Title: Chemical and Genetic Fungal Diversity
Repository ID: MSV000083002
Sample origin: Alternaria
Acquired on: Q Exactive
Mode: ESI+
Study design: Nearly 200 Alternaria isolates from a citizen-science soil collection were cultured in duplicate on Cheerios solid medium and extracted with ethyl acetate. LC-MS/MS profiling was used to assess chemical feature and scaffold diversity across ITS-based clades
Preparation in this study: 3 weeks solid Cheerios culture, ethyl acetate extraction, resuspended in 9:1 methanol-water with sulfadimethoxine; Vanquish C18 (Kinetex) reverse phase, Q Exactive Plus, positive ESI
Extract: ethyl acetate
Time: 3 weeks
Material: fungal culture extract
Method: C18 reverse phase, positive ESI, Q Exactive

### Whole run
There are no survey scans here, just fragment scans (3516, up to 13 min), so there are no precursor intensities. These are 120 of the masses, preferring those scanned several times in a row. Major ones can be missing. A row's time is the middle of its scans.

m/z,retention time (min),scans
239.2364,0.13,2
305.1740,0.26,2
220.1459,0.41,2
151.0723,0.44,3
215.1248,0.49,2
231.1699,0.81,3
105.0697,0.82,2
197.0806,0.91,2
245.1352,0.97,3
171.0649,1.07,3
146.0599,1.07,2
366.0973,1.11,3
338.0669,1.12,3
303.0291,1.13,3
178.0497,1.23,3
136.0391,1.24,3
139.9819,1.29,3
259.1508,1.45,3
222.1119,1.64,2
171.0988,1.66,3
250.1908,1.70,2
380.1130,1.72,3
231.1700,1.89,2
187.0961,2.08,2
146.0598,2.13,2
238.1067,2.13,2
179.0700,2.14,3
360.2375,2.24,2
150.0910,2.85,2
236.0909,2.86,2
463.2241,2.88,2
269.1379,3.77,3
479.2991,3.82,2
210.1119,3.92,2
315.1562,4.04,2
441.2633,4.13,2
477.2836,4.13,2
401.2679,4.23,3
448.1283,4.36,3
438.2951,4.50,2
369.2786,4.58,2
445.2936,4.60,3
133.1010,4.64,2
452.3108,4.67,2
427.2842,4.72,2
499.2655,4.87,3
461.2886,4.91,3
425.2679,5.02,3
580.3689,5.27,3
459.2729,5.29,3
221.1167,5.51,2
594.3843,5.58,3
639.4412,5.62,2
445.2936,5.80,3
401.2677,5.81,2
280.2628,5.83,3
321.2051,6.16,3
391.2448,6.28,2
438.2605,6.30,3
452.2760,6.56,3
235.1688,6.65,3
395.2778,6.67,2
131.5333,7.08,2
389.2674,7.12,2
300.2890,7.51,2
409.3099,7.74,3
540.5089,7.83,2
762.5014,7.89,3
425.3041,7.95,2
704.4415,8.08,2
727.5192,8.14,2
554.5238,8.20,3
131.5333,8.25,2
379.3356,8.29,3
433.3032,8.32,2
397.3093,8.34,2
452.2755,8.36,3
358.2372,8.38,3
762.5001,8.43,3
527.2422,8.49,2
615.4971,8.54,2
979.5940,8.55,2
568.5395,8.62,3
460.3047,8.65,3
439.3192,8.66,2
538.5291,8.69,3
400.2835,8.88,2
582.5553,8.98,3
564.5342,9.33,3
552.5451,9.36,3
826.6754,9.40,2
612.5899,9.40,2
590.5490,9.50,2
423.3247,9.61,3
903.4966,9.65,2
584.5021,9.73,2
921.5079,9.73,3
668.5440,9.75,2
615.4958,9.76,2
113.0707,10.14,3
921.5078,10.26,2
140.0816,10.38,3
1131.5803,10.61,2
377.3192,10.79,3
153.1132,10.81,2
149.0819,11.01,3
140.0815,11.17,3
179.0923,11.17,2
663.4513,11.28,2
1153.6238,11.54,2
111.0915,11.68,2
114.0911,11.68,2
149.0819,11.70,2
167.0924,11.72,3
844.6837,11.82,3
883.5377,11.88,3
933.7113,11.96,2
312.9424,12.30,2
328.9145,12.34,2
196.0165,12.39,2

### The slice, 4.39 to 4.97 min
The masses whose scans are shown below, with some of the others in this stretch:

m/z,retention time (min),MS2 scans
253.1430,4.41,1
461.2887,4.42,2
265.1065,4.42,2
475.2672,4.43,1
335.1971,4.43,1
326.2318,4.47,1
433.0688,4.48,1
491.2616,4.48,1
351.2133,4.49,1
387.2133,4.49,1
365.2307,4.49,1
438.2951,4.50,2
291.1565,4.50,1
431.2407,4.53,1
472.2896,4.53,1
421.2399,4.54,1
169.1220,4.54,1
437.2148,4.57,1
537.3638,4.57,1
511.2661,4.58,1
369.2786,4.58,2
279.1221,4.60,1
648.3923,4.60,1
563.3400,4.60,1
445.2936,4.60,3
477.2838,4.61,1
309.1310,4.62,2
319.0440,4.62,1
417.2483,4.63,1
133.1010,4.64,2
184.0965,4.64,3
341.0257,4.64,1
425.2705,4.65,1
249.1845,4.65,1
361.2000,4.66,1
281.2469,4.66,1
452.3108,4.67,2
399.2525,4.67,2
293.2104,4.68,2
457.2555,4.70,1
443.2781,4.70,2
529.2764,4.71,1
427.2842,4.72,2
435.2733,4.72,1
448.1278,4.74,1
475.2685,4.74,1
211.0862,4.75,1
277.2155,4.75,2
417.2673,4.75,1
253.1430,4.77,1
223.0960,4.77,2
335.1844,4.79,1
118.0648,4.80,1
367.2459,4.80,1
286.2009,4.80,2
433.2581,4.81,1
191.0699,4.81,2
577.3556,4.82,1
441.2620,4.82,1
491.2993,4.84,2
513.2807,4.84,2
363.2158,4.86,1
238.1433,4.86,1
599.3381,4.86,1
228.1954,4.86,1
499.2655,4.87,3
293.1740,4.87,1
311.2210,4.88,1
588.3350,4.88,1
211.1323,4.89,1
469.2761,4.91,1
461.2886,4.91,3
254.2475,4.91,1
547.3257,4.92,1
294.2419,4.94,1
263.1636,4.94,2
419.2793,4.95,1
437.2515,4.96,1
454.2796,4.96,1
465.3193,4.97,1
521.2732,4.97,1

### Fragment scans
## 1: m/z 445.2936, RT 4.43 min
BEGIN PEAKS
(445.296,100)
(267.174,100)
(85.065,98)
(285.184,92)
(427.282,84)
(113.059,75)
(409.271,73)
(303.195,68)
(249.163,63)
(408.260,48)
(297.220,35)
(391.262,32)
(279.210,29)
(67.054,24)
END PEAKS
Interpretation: Ion C27H41O5+, likely [M+H]+ of C27H40O5; structure open. Likely class: Steroids and steroid derivatives.
Fragment ions: m/z 67.054 C5H7+ | m/z 85.065 C5H9O+ | m/z 113.059 C6H9O2+ | m/z 267.174 C19H23O+ | m/z 279.210 C21H27+ | m/z 285.184 C19H25O2+ | m/z 297.220 C21H29O+ | m/z 303.195 C19H27O3+ | m/z 391.262 C27H35O2+ | m/z 409.271 C27H37O3+ | m/z 427.282 C27H39O4+ | m/z 445.296 C27H41O5+ precursor

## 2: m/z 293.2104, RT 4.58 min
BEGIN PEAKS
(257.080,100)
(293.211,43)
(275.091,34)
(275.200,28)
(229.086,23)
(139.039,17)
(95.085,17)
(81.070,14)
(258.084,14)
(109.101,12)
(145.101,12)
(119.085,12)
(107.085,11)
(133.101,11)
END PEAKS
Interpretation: Ion formula C18H29O3+; adduct and structure open.

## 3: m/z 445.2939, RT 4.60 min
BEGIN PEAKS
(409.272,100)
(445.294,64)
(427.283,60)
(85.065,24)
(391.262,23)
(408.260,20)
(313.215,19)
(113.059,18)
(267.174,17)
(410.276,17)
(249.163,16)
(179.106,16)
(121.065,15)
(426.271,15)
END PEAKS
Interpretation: Ion formula C27H41O5+; adduct and structure open.
Fragment ions: m/z 85.065 C5H9O+ | m/z 113.059 C6H9O2+ | m/z 121.065 C8H9O+ | m/z 179.106 C11H15O2+ | m/z 267.174 C19H23O+ | m/z 313.215 C21H29O2+ | m/z 391.262 C27H35O2+ | m/z 409.272 C27H37O3+ | m/z 427.283 C27H39O4+ | m/z 445.294 C27H41O5+ precursor

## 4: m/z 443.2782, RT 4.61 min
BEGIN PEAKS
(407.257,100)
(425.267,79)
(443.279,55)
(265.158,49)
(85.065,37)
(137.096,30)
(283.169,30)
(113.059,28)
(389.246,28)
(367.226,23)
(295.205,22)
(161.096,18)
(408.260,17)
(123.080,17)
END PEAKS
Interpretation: Ion formula C27H39O5+; adduct and structure open.
Fragment ions: m/z 85.065 C5H9O+ | m/z 113.059 C6H9O2+ | m/z 123.080 C8H11O+ | m/z 137.096 C9H13O+ | m/z 161.096 C11H13O+ | m/z 265.158 C19H21O+ | m/z 283.169 C19H23O2+ | m/z 295.205 C21H27O+ | m/z 367.226 C24H31O3+ | m/z 389.246 C27H33O2+ | m/z 407.257 C27H35O3+ | m/z 425.267 C27H37O4+ | m/z 443.279 C27H39O5+ precursor

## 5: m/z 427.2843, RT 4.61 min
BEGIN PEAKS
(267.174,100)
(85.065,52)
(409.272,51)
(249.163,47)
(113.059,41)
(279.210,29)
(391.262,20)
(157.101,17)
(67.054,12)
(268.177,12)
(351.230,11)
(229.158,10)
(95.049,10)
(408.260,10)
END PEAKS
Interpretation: Formula candidates: C27H39O4+ 0.86. If C27H39O4+: peaks explained: 409.272 C27H37O3+, 391.262 C27H35O2+, 351.230 C24H31O2+, 279.210 C21H27+, 267.174 C19H23O+, 249.163 C19H21+, 229.158 C16H21O+, 157.101 C12H13+, 113.059 C6H9O2+, 95.049 C6H7O+, 85.065 C5H9O+, 67.054 C5H7+. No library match.

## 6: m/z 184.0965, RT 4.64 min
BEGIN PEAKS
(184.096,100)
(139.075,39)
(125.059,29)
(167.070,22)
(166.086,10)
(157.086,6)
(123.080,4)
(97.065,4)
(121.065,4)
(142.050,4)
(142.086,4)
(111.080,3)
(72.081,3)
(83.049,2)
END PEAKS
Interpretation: Ion C9H14NO3+, likely [M+H]+ of C9H13NO3; structure open.
Fragment ions: m/z 72.081 C4H10N+ | m/z 83.049 C5H7O+ | m/z 97.065 C6H9O+ | m/z 111.080 C7H11O+ | m/z 121.065 C8H9O+ | m/z 123.080 C8H11O+ | m/z 125.059 C7H9O2+ | m/z 139.075 C8H11O2+ | m/z 142.050 C6H8NO3+ | m/z 142.086 C7H12NO2+ | m/z 157.086 C8H13O3+ | m/z 166.086 C9H12NO2+ | m/z 167.070 C9H11O3+ | m/z 184.096 C9H14NO3+ precursor
Candidates for C9H13NO3 [M+H]+, with the chance of each: 3-Aipta, CC(=O)C1=C(O)C(C(C)C)NC1=O: 15% | none of these: 85%

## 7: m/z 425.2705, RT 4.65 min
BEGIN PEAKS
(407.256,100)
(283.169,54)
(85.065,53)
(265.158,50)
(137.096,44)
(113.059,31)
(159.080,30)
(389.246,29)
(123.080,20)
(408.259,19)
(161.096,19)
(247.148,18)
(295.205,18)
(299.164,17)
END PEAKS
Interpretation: Small ions: 137.096 C9H13O+, 123.080 C8H11O+, 113.059 C6H9O2+, 85.065 C5H9O+. Formula: undetermined. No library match.

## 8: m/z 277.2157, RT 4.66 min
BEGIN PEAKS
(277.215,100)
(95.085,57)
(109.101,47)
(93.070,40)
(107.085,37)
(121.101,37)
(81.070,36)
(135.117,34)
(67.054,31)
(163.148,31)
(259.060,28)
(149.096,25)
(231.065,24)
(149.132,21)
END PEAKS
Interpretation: Ion formula C18H29O2+; adduct and structure open. Likely class: Fatty Acyls.
Fragment ions: m/z 67.054 C5H7+ | m/z 81.070 C6H9+ | m/z 93.070 C7H9+ | m/z 95.085 C7H11+ | m/z 107.085 C8H11+ | m/z 109.101 C8H13+ | m/z 135.117 C10H15+ | m/z 149.096 C10H13O+ | m/z 149.132 C11H17+ | m/z 163.148 C12H19+ | m/z 277.215 C18H29O2+ precursor

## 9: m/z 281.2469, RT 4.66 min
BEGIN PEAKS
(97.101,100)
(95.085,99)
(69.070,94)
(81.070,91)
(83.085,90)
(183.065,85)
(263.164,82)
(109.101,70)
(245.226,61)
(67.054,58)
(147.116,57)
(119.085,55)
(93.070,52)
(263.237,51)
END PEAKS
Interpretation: Ion formula C18H33O2+; adduct and structure open. Likely class: Fatty Acyls.
Fragment ions: m/z 67.054 C5H7+ | m/z 69.070 C5H9+ | m/z 81.070 C6H9+ | m/z 83.085 C6H11+ | m/z 93.070 C7H9+ | m/z 95.085 C7H11+ | m/z 97.101 C7H13+ | m/z 109.101 C8H13+ | m/z 119.085 C9H11+ | m/z 147.116 C11H15+ | m/z 245.226 C18H29+ | m/z 263.237 C18H31O+

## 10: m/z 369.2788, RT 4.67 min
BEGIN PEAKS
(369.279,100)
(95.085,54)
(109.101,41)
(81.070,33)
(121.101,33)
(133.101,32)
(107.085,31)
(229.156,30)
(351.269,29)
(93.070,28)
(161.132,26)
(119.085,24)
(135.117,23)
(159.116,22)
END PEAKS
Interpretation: Ion formula C25H37O2+; adduct and structure open. Likely class: Prenol lipids.
Fragment ions: m/z 81.070 C6H9+ | m/z 93.070 C7H9+ | m/z 95.085 C7H11+ | m/z 107.085 C8H11+ | m/z 109.101 C8H13+ | m/z 119.085 C9H11+ | m/z 133.101 C10H13+ | m/z 135.117 C10H15+ | m/z 159.116 C12H15+ | m/z 161.132 C12H17+ | m/z 351.269 C25H35O+ | m/z 369.279 C25H37O2+ precursor

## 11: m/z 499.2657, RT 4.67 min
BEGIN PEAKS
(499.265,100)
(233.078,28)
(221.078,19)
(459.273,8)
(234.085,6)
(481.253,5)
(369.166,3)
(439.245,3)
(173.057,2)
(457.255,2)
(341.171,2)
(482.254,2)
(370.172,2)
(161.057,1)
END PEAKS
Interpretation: Ion C27H40NaO7+, likely [M+Na]+ of C27H40O7; structure open.
Fragment ions: m/z 161.057 C8H10NaO2+ | m/z 173.057 C9H10NaO2+ | m/z 221.078 C10H14NaO4+ | m/z 233.078 C11H14NaO4+ | m/z 234.085 C11H15NaO4+• | m/z 341.171 C19H26NaO4+ | m/z 369.166 C20H26NaO5+ | m/z 439.245 C25H36NaO5+ | m/z 457.255 C25H38NaO6+ | m/z 459.273 C27H39O6+ | m/z 499.265 C27H40NaO7+ precursor

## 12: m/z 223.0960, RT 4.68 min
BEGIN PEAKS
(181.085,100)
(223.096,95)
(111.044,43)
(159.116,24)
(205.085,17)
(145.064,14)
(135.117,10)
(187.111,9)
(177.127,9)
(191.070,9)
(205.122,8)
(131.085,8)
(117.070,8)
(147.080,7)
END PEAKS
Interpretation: Ion formula C12H15O4+; adduct and structure open.
Fragment ions: m/z 111.044 C6H7O2+ | m/z 117.070 C9H9+ | m/z 131.085 C10H11+ | m/z 135.117 C10H15+ | m/z 145.064 C10H9O+ | m/z 147.080 C10H11O+ | m/z 181.085 C10H13O3+ | m/z 191.070 C11H11O3+ | m/z 205.085 C12H13O3+ | m/z 223.096 C12H15O4+ precursor

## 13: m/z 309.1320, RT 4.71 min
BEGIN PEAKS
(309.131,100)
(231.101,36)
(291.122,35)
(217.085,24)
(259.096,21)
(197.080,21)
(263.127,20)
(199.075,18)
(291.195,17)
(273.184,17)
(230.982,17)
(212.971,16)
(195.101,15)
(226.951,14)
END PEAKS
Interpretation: Ion C16H21O6+, likely [M+H]+ of C16H20O6; structure open.
Fragment ions: m/z 195.101 C11H15O3+ | m/z 197.080 C10H13O4+ | m/z 199.075 C13H11O2+ | m/z 217.085 C13H13O3+ | m/z 231.101 C14H15O3+ | m/z 259.096 C15H15O4+ | m/z 263.127 C15H19O4+ | m/z 291.122 C16H19O5+ | m/z 309.131 C16H21O6+ precursor
Candidates for C16H20O6 [M+H]+, with the chance of each: COC1=C(OC)C(=O)C(CC=C(C)CCC(=O)O)=C(C)C1=O: 10% | COC1=C(OC)C(=O)C(CCC2(C)CCC(=O)O2)=C(C)C1=O: 7% | COCC12C(=O)C(OC)=CC(=O)C1CC=C(C)C2CC(=O)O: 5% | none of these: 78%

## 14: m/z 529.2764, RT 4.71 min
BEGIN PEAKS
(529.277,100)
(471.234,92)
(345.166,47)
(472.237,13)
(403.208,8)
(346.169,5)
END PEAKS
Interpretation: Ion C28H42NaO8+, likely [M+Na]+ of C28H42O8; structure open.
Fragment ions: m/z 345.166 C18H26NaO5+ | m/z 403.208 C21H32NaO6+ | m/z 471.234 C25H36NaO7+ | m/z 529.277 C28H42NaO8+ precursor

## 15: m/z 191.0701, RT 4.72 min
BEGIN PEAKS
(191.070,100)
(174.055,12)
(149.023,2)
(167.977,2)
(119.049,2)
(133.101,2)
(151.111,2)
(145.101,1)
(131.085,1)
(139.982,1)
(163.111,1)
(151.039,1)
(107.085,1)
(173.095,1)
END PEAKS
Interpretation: Likely calcium adduct ion: CaC5H15N2O3+.

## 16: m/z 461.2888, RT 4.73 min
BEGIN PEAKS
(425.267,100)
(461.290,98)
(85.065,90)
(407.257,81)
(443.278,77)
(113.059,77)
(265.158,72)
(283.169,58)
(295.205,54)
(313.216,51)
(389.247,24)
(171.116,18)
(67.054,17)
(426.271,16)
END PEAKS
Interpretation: Ion formula C27H41O6+; adduct and structure open.
Fragment ions: m/z 67.054 C5H7+ | m/z 85.065 C5H9O+ | m/z 113.059 C6H9O2+ | m/z 171.116 C13H15+ | m/z 283.169 C19H23O2+ | m/z 295.205 C21H27O+ | m/z 313.216 C21H29O2+ | m/z 389.247 C27H33O2+ | m/z 407.257 C27H35O3+ | m/z 425.267 C27H37O4+ | m/z 443.278 C27H39O5+ | m/z 461.290 C27H41O6+ precursor

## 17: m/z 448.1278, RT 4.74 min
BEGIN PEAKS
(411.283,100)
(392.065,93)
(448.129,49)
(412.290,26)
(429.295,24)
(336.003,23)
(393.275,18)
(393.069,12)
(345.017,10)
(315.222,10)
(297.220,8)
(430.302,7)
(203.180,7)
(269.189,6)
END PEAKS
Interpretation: Losses from the precursor: C4H8 to 392.065. Formula: undetermined. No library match.

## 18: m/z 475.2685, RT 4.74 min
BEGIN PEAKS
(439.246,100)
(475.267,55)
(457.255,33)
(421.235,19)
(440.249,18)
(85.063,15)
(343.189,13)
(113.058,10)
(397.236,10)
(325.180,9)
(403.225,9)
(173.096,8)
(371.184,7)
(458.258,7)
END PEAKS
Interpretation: Ion formula C27H39O7+; adduct and structure open.
Fragment ions: m/z 173.096 C12H13O+ | m/z 325.180 C21H25O3+ | m/z 343.189 C21H27O4+ | m/z 371.184 C22H27O5+ | m/z 397.236 C25H33O4+ | m/z 403.225 C27H31O3+ | m/z 421.235 C27H33O4+ | m/z 439.246 C27H35O5+ | m/z 475.267 C27H39O7+ precursor

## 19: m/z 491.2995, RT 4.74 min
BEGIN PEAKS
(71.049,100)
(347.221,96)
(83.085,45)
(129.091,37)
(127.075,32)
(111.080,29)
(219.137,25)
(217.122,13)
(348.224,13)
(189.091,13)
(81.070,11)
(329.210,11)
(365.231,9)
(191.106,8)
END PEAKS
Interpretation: Best ion formula, uncertain: C28H43O7+.
Fragment ions: m/z 71.049 C4H7O+ | m/z 81.070 C6H9+ | m/z 83.085 C6H11+ | m/z 111.080 C7H11O+ | m/z 127.075 C7H11O2+ | m/z 129.091 C7H13O2+ | m/z 189.091 C12H13O2+ | m/z 191.106 C12H15O2+ | m/z 217.122 C14H17O2+ | m/z 219.137 C14H19O2+ | m/z 329.210 C21H29O3+ | m/z 347.221 C21H31O4+ | m/z 365.231 C21H33O5+

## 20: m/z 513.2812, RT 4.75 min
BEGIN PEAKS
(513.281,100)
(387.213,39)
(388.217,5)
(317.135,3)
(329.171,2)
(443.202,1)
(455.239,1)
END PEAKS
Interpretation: Ion C28H42NaO7+, likely [M+Na]+ of C28H42O7; structure open.
Fragment ions: m/z 317.135 C16H22NaO5+ | m/z 387.213 C21H32NaO5+ | m/z 513.281 C28H42NaO7+ precursor

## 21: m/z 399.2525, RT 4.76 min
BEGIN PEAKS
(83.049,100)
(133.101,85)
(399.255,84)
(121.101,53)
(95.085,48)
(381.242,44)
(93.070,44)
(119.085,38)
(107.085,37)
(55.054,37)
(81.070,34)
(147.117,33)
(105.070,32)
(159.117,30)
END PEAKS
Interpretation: Losses from the precursor: H2O to 381.242. Small ions: 159.117 C12H15+, 147.117 C11H15+, 133.101 C10H13+, 119.085 C9H11+, 107.085 C8H11+, 105.070 C8H9+, 95.085 C7H11+, 93.070 C7H9+, 83.049 C5H7O+, 81.070 C6H9+, 55.054 C4H7+. Formula: undetermined. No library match.

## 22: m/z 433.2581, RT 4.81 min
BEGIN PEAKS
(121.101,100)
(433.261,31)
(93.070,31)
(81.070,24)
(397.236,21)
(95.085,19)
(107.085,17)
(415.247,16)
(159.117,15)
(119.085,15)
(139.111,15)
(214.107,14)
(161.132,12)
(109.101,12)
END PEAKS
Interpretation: Ion formula C25H37O6+; adduct and structure open.
Fragment ions: m/z 81.070 C6H9+ | m/z 93.070 C7H9+ | m/z 95.085 C7H11+ | m/z 107.085 C8H11+ | m/z 109.101 C8H13+ | m/z 119.085 C9H11+ | m/z 139.111 C9H15O+ | m/z 159.117 C12H15+ | m/z 161.132 C12H17+ | m/z 397.236 C25H33O4+ | m/z 415.247 C25H35O5+ | m/z 433.261 C25H37O6+ precursor

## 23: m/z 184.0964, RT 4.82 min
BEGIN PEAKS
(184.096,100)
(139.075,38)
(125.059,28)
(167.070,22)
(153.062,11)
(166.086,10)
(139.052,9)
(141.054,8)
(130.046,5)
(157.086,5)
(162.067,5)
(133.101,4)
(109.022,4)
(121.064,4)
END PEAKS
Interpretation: Ion C9H14NO3+, likely [M+H]+ of C9H13NO3; structure open.
Fragment ions: m/z 121.064 C8H9O+ | m/z 125.059 C7H9O2+ | m/z 139.075 C8H11O2+ | m/z 141.054 C7H9O3+ | m/z 157.086 C8H13O3+ | m/z 166.086 C9H12NO2+ | m/z 167.070 C9H11O3+ | m/z 184.096 C9H14NO3+ precursor
Candidates for C9H13NO3 [M+H]+, with the chance of each: 3-Aipta, CC(=O)C1=C(O)C(C(C)C)NC1=O: 19% | none of these: 81%

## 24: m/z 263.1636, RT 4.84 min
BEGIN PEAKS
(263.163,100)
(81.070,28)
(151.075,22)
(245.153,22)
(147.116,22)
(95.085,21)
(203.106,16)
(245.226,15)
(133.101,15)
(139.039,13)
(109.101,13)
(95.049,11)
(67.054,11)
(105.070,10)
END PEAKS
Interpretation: Ion formula C16H23O3+; adduct and structure open.
Fragment ions: m/z 67.054 C5H7+ | m/z 81.070 C6H9+ | m/z 95.049 C6H7O+ | m/z 95.085 C7H11+ | m/z 105.070 C8H9+ | m/z 109.101 C8H13+ | m/z 133.101 C10H13+ | m/z 139.039 C7H7O3+ | m/z 147.116 C11H15+ | m/z 151.075 C9H11O2+ | m/z 203.106 C13H15O2+ | m/z 245.153 C16H21O2+ | m/z 263.163 C16H23O3+ precursor
Candidates for C16H24O4 [M+H-H2O]+, with the chance of each: CC1CCCC=CC2CC(O)CC2C(O)C=CC(=O)O1: 28% | none of these: 72%

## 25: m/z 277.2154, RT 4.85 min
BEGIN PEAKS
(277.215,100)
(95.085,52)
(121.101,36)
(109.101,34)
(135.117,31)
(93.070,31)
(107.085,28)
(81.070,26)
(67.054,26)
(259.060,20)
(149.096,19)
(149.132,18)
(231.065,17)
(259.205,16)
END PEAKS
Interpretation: Ion formula C18H29O2+; adduct and structure open. Likely class: Fatty Acyls.
Fragment ions: m/z 67.054 C5H7+ | m/z 81.070 C6H9+ | m/z 93.070 C7H9+ | m/z 95.085 C7H11+ | m/z 107.085 C8H11+ | m/z 109.101 C8H13+ | m/z 135.117 C10H15+ | m/z 149.096 C10H13O+ | m/z 149.132 C11H17+ | m/z 259.205 C18H27O+ | m/z 277.215 C18H29O2+ precursor

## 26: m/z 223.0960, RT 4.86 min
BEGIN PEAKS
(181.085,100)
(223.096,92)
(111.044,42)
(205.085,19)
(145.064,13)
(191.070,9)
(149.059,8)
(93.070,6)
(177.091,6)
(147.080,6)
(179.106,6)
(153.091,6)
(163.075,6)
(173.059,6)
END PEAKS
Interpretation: Ion formula C12H15O4+; adduct and structure open.
Fragment ions: m/z 93.070 C7H9+ | m/z 111.044 C6H7O2+ | m/z 145.064 C10H9O+ | m/z 147.080 C10H11O+ | m/z 149.059 C9H9O2+ | m/z 153.091 C9H13O2+ | m/z 163.075 C10H11O2+ | m/z 173.059 C11H9O2+ | m/z 177.091 C11H13O2+ | m/z 179.106 C11H15O2+ | m/z 181.085 C10H13O3+ | m/z 191.070 C11H11O3+ | m/z 205.085 C12H13O3+ | m/z 223.096 C12H15O4+ precursor

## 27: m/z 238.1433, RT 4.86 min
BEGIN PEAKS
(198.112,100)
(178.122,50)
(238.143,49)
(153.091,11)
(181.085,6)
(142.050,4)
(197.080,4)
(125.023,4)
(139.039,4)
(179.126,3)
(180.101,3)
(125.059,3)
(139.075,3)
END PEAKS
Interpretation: Ion formula C13H20NO3+; adduct and structure open.
Fragment ions: m/z 125.023 C6H5O3+ | m/z 142.050 C6H8NO3+ | m/z 153.091 C9H13O2+ | m/z 178.122 C11H16NO+ | m/z 181.085 C10H13O3+ | m/z 198.112 C10H16NO3+ | m/z 238.143 C13H20NO3+ precursor

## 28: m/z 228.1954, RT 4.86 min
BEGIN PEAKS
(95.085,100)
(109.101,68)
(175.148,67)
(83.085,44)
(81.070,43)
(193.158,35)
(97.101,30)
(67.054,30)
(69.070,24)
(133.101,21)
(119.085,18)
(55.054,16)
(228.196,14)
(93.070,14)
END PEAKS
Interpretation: Ion formula C13H26NO2+; adduct and structure open. Likely class: Fatty Acyls.
Fragment ions: m/z 55.054 C4H7+ | m/z 67.054 C5H7+ | m/z 69.070 C5H9+ | m/z 81.070 C6H9+ | m/z 83.085 C6H11+ | m/z 93.070 C7H9+ | m/z 95.085 C7H11+ | m/z 97.101 C7H13+ | m/z 109.101 C8H13+ | m/z 119.085 C9H11+ | m/z 133.101 C10H13+ | m/z 175.148 C13H19+ | m/z 193.158 C13H21O+ | m/z 228.196 C13H26NO2+ precursor

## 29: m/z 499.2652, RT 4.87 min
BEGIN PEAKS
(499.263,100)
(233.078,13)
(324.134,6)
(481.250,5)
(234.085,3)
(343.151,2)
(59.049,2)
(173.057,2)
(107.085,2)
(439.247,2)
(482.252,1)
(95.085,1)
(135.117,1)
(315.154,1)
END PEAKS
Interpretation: Ion C27H40NaO7+, likely [M+Na]+ of C27H40O7; structure open.
Fragment ions: m/z 59.049 C3H7O+ | m/z 95.085 C7H11+ | m/z 107.085 C8H11+ | m/z 135.117 C10H15+ | m/z 173.057 C9H10NaO2+ | m/z 233.078 C11H14NaO4+ | m/z 234.085 C11H15NaO4+• | m/z 324.134 C18H21NaO4+• | m/z 343.151 C18H24NaO5+ | m/z 439.247 C27H35O5+ | m/z 499.263 C27H40NaO7+ precursor

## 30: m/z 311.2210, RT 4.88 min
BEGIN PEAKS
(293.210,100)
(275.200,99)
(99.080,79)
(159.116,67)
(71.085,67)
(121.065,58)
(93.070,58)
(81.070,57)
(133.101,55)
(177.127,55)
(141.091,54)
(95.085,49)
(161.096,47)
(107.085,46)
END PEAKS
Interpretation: Ion formula C18H31O4+; adduct and structure open.
Fragment ions: m/z 71.085 C5H11+ | m/z 81.070 C6H9+ | m/z 93.070 C7H9+ | m/z 95.085 C7H11+ | m/z 99.080 C6H11O+ | m/z 107.085 C8H11+ | m/z 121.065 C8H9O+ | m/z 133.101 C10H13+ | m/z 141.091 C8H13O2+ | m/z 159.116 C12H15+ | m/z 161.096 C11H13O+ | m/z 177.127 C12H17O+ | m/z 275.200 C18H27O2+ | m/z 293.210 C18H29O3+

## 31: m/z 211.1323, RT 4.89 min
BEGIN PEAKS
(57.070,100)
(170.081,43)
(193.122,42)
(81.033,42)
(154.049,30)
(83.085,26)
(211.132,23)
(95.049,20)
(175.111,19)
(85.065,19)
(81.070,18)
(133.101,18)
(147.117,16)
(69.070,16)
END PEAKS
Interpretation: Ion formula C12H19O3+; adduct and structure open.
Fragment ions: m/z 57.070 C4H9+ | m/z 69.070 C5H9+ | m/z 81.033 C5H5O+ | m/z 81.070 C6H9+ | m/z 83.085 C6H11+ | m/z 85.065 C5H9O+ | m/z 95.049 C6H7O+ | m/z 133.101 C10H13+ | m/z 147.117 C11H15+ | m/z 175.111 C12H15O+ | m/z 193.122 C12H17O2+ | m/z 211.132 C12H19O3+ precursor
Candidates for C12H18O3 [M+H]+, with the chance of each: 2-furan-octanoic acid, O=C(O)CCCCCCCc1ccco1: 13% | none of these: 87%

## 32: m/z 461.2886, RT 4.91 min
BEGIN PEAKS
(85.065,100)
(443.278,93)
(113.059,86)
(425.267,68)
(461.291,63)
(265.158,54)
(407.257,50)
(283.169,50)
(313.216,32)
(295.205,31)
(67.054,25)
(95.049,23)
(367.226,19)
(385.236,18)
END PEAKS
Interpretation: Ion formula C27H41O6+; adduct and structure open.
Fragment ions: m/z 67.054 C5H7+ | m/z 85.065 C5H9O+ | m/z 95.049 C6H7O+ | m/z 113.059 C6H9O2+ | m/z 283.169 C19H23O2+ | m/z 295.205 C21H27O+ | m/z 313.216 C21H29O2+ | m/z 367.226 C24H31O3+ | m/z 385.236 C24H33O4+ | m/z 407.257 C27H35O3+ | m/z 425.267 C27H37O4+ | m/z 443.278 C27H39O5+ | m/z 461.291 C27H41O6+ precursor

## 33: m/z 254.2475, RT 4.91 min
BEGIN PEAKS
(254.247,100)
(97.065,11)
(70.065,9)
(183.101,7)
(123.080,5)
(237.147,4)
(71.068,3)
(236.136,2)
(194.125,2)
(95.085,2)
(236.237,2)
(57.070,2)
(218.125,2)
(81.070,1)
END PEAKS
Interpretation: Best ion formula, uncertain: C16H32NO+.
Fragment ions: m/z 57.070 C4H9+ | m/z 70.065 C4H8N+ | m/z 81.070 C6H9+ | m/z 95.085 C7H11+ | m/z 97.065 C6H9O+ | m/z 123.080 C8H11O+ | m/z 236.237 C16H30N+ | m/z 254.247 C16H32NO+ precursor

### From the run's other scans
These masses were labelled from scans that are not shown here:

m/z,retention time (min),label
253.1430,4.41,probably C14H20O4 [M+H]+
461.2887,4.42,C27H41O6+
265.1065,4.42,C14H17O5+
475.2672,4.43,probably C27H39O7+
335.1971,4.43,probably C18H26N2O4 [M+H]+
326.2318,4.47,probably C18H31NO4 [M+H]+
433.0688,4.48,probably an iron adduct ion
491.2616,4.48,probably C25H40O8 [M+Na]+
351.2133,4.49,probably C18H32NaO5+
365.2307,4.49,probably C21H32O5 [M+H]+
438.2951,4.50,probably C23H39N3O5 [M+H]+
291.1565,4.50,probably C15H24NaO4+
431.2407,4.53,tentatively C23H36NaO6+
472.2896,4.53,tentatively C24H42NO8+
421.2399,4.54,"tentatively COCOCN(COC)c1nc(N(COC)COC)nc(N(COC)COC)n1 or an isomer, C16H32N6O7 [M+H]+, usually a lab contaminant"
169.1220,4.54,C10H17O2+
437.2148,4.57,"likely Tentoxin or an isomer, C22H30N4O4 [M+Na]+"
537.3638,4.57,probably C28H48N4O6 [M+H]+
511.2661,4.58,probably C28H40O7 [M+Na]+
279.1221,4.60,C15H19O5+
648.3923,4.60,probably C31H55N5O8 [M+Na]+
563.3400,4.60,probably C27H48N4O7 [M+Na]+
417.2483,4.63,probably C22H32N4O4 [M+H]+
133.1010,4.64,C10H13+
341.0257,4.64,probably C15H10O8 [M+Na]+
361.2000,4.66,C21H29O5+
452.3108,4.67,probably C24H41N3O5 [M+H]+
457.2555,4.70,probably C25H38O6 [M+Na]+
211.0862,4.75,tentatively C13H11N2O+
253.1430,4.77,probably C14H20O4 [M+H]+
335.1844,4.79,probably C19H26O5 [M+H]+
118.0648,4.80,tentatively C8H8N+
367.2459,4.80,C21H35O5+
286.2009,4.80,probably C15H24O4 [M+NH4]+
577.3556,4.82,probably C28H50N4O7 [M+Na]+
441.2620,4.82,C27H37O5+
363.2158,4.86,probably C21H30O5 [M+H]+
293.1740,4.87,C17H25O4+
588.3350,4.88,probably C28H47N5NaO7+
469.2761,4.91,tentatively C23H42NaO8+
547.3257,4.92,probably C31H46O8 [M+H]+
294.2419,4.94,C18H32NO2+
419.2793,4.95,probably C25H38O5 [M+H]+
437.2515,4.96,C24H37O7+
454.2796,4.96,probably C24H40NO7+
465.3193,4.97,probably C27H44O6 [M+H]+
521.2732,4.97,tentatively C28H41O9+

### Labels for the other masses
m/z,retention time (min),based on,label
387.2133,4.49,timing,probably [M+Na]+ of the molecule that gives 365.2307 (C21H32O5)
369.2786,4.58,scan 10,C25H37O2+
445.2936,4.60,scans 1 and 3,probably C27H40O5 [M+H]+
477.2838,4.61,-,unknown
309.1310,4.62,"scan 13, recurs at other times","probably C16H20O6 [M+H]+ (perhaps background, or a peak's tail)"
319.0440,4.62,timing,probably [M+H]+ of the molecule that gives 341.0257 (C15H10O8)
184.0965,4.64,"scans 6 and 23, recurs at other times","probably C9H13NO3 [M+H]+ (perhaps background, or a peak's tail)"
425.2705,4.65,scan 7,unknown
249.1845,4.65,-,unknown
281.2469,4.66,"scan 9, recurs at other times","C18H33O2+ (perhaps background, or a peak's tail)"
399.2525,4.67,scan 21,unknown
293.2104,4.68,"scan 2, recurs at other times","probably C18H29O3+ (perhaps background, or a peak's tail)"
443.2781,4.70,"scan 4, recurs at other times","C27H39O5+ (perhaps background, or a peak's tail)"
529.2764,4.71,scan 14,probably C28H42O8 [M+Na]+
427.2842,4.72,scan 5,unknown
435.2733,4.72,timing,probably [M+H]+ of the molecule that gives 457.2555 (C25H38O6)
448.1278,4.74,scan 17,unknown
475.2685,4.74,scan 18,C27H39O7+
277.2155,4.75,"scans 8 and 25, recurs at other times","C18H29O2+ (perhaps background, or a peak's tail)"
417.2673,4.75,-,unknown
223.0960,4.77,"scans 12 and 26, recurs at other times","C12H15O4+ (perhaps background, or a peak's tail)"
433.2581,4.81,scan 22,C25H37O6+
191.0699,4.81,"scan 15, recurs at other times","probably a calcium adduct ion (perhaps background, or a peak's tail)"
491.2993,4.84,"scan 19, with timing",probably [M+H]+ of the molecule that gives 513.2807 (C28H42O7)
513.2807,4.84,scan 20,probably C28H42O7 [M+Na]+
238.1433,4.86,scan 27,C13H20NO3+
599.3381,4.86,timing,probably [M+2Na-H]+ of the molecule that gives 577.3556 (C28H50N4O7)
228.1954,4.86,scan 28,C13H26NO2+
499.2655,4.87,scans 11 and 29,probably C27H40O7 [M+Na]+
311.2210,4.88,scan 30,C18H31O4+
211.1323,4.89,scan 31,C12H19O3+
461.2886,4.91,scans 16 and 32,C27H41O6+
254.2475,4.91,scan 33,tentatively C16H32NO+
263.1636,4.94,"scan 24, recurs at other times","C16H23O3+ (perhaps background, or a peak's tail)"

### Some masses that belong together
- At 4.49 min, 2 masses probably come from one molecule, C21H32O5: 365.2307 [M+H]+ and 387.2133 [M+Na]+.
- At 4.64 min, 2 masses probably come from one molecule, C15H10O8: 341.0257 [M+Na]+ and 319.0440 [M+H]+.
- At 4.70 min, 2 masses probably come from one molecule, C25H38O6: 457.2555 [M+Na]+ and 435.2733 [M+H]+.
- At 4.82 min, 2 masses probably come from one molecule, C28H50N4O7: 577.3556 [M+Na]+ and 599.3381 [M+2Na-H]+.
- At 4.84 min, 2 masses probably come from one molecule, C28H42O7: 513.2807 [M+Na]+ and 491.2993 [M+H]+.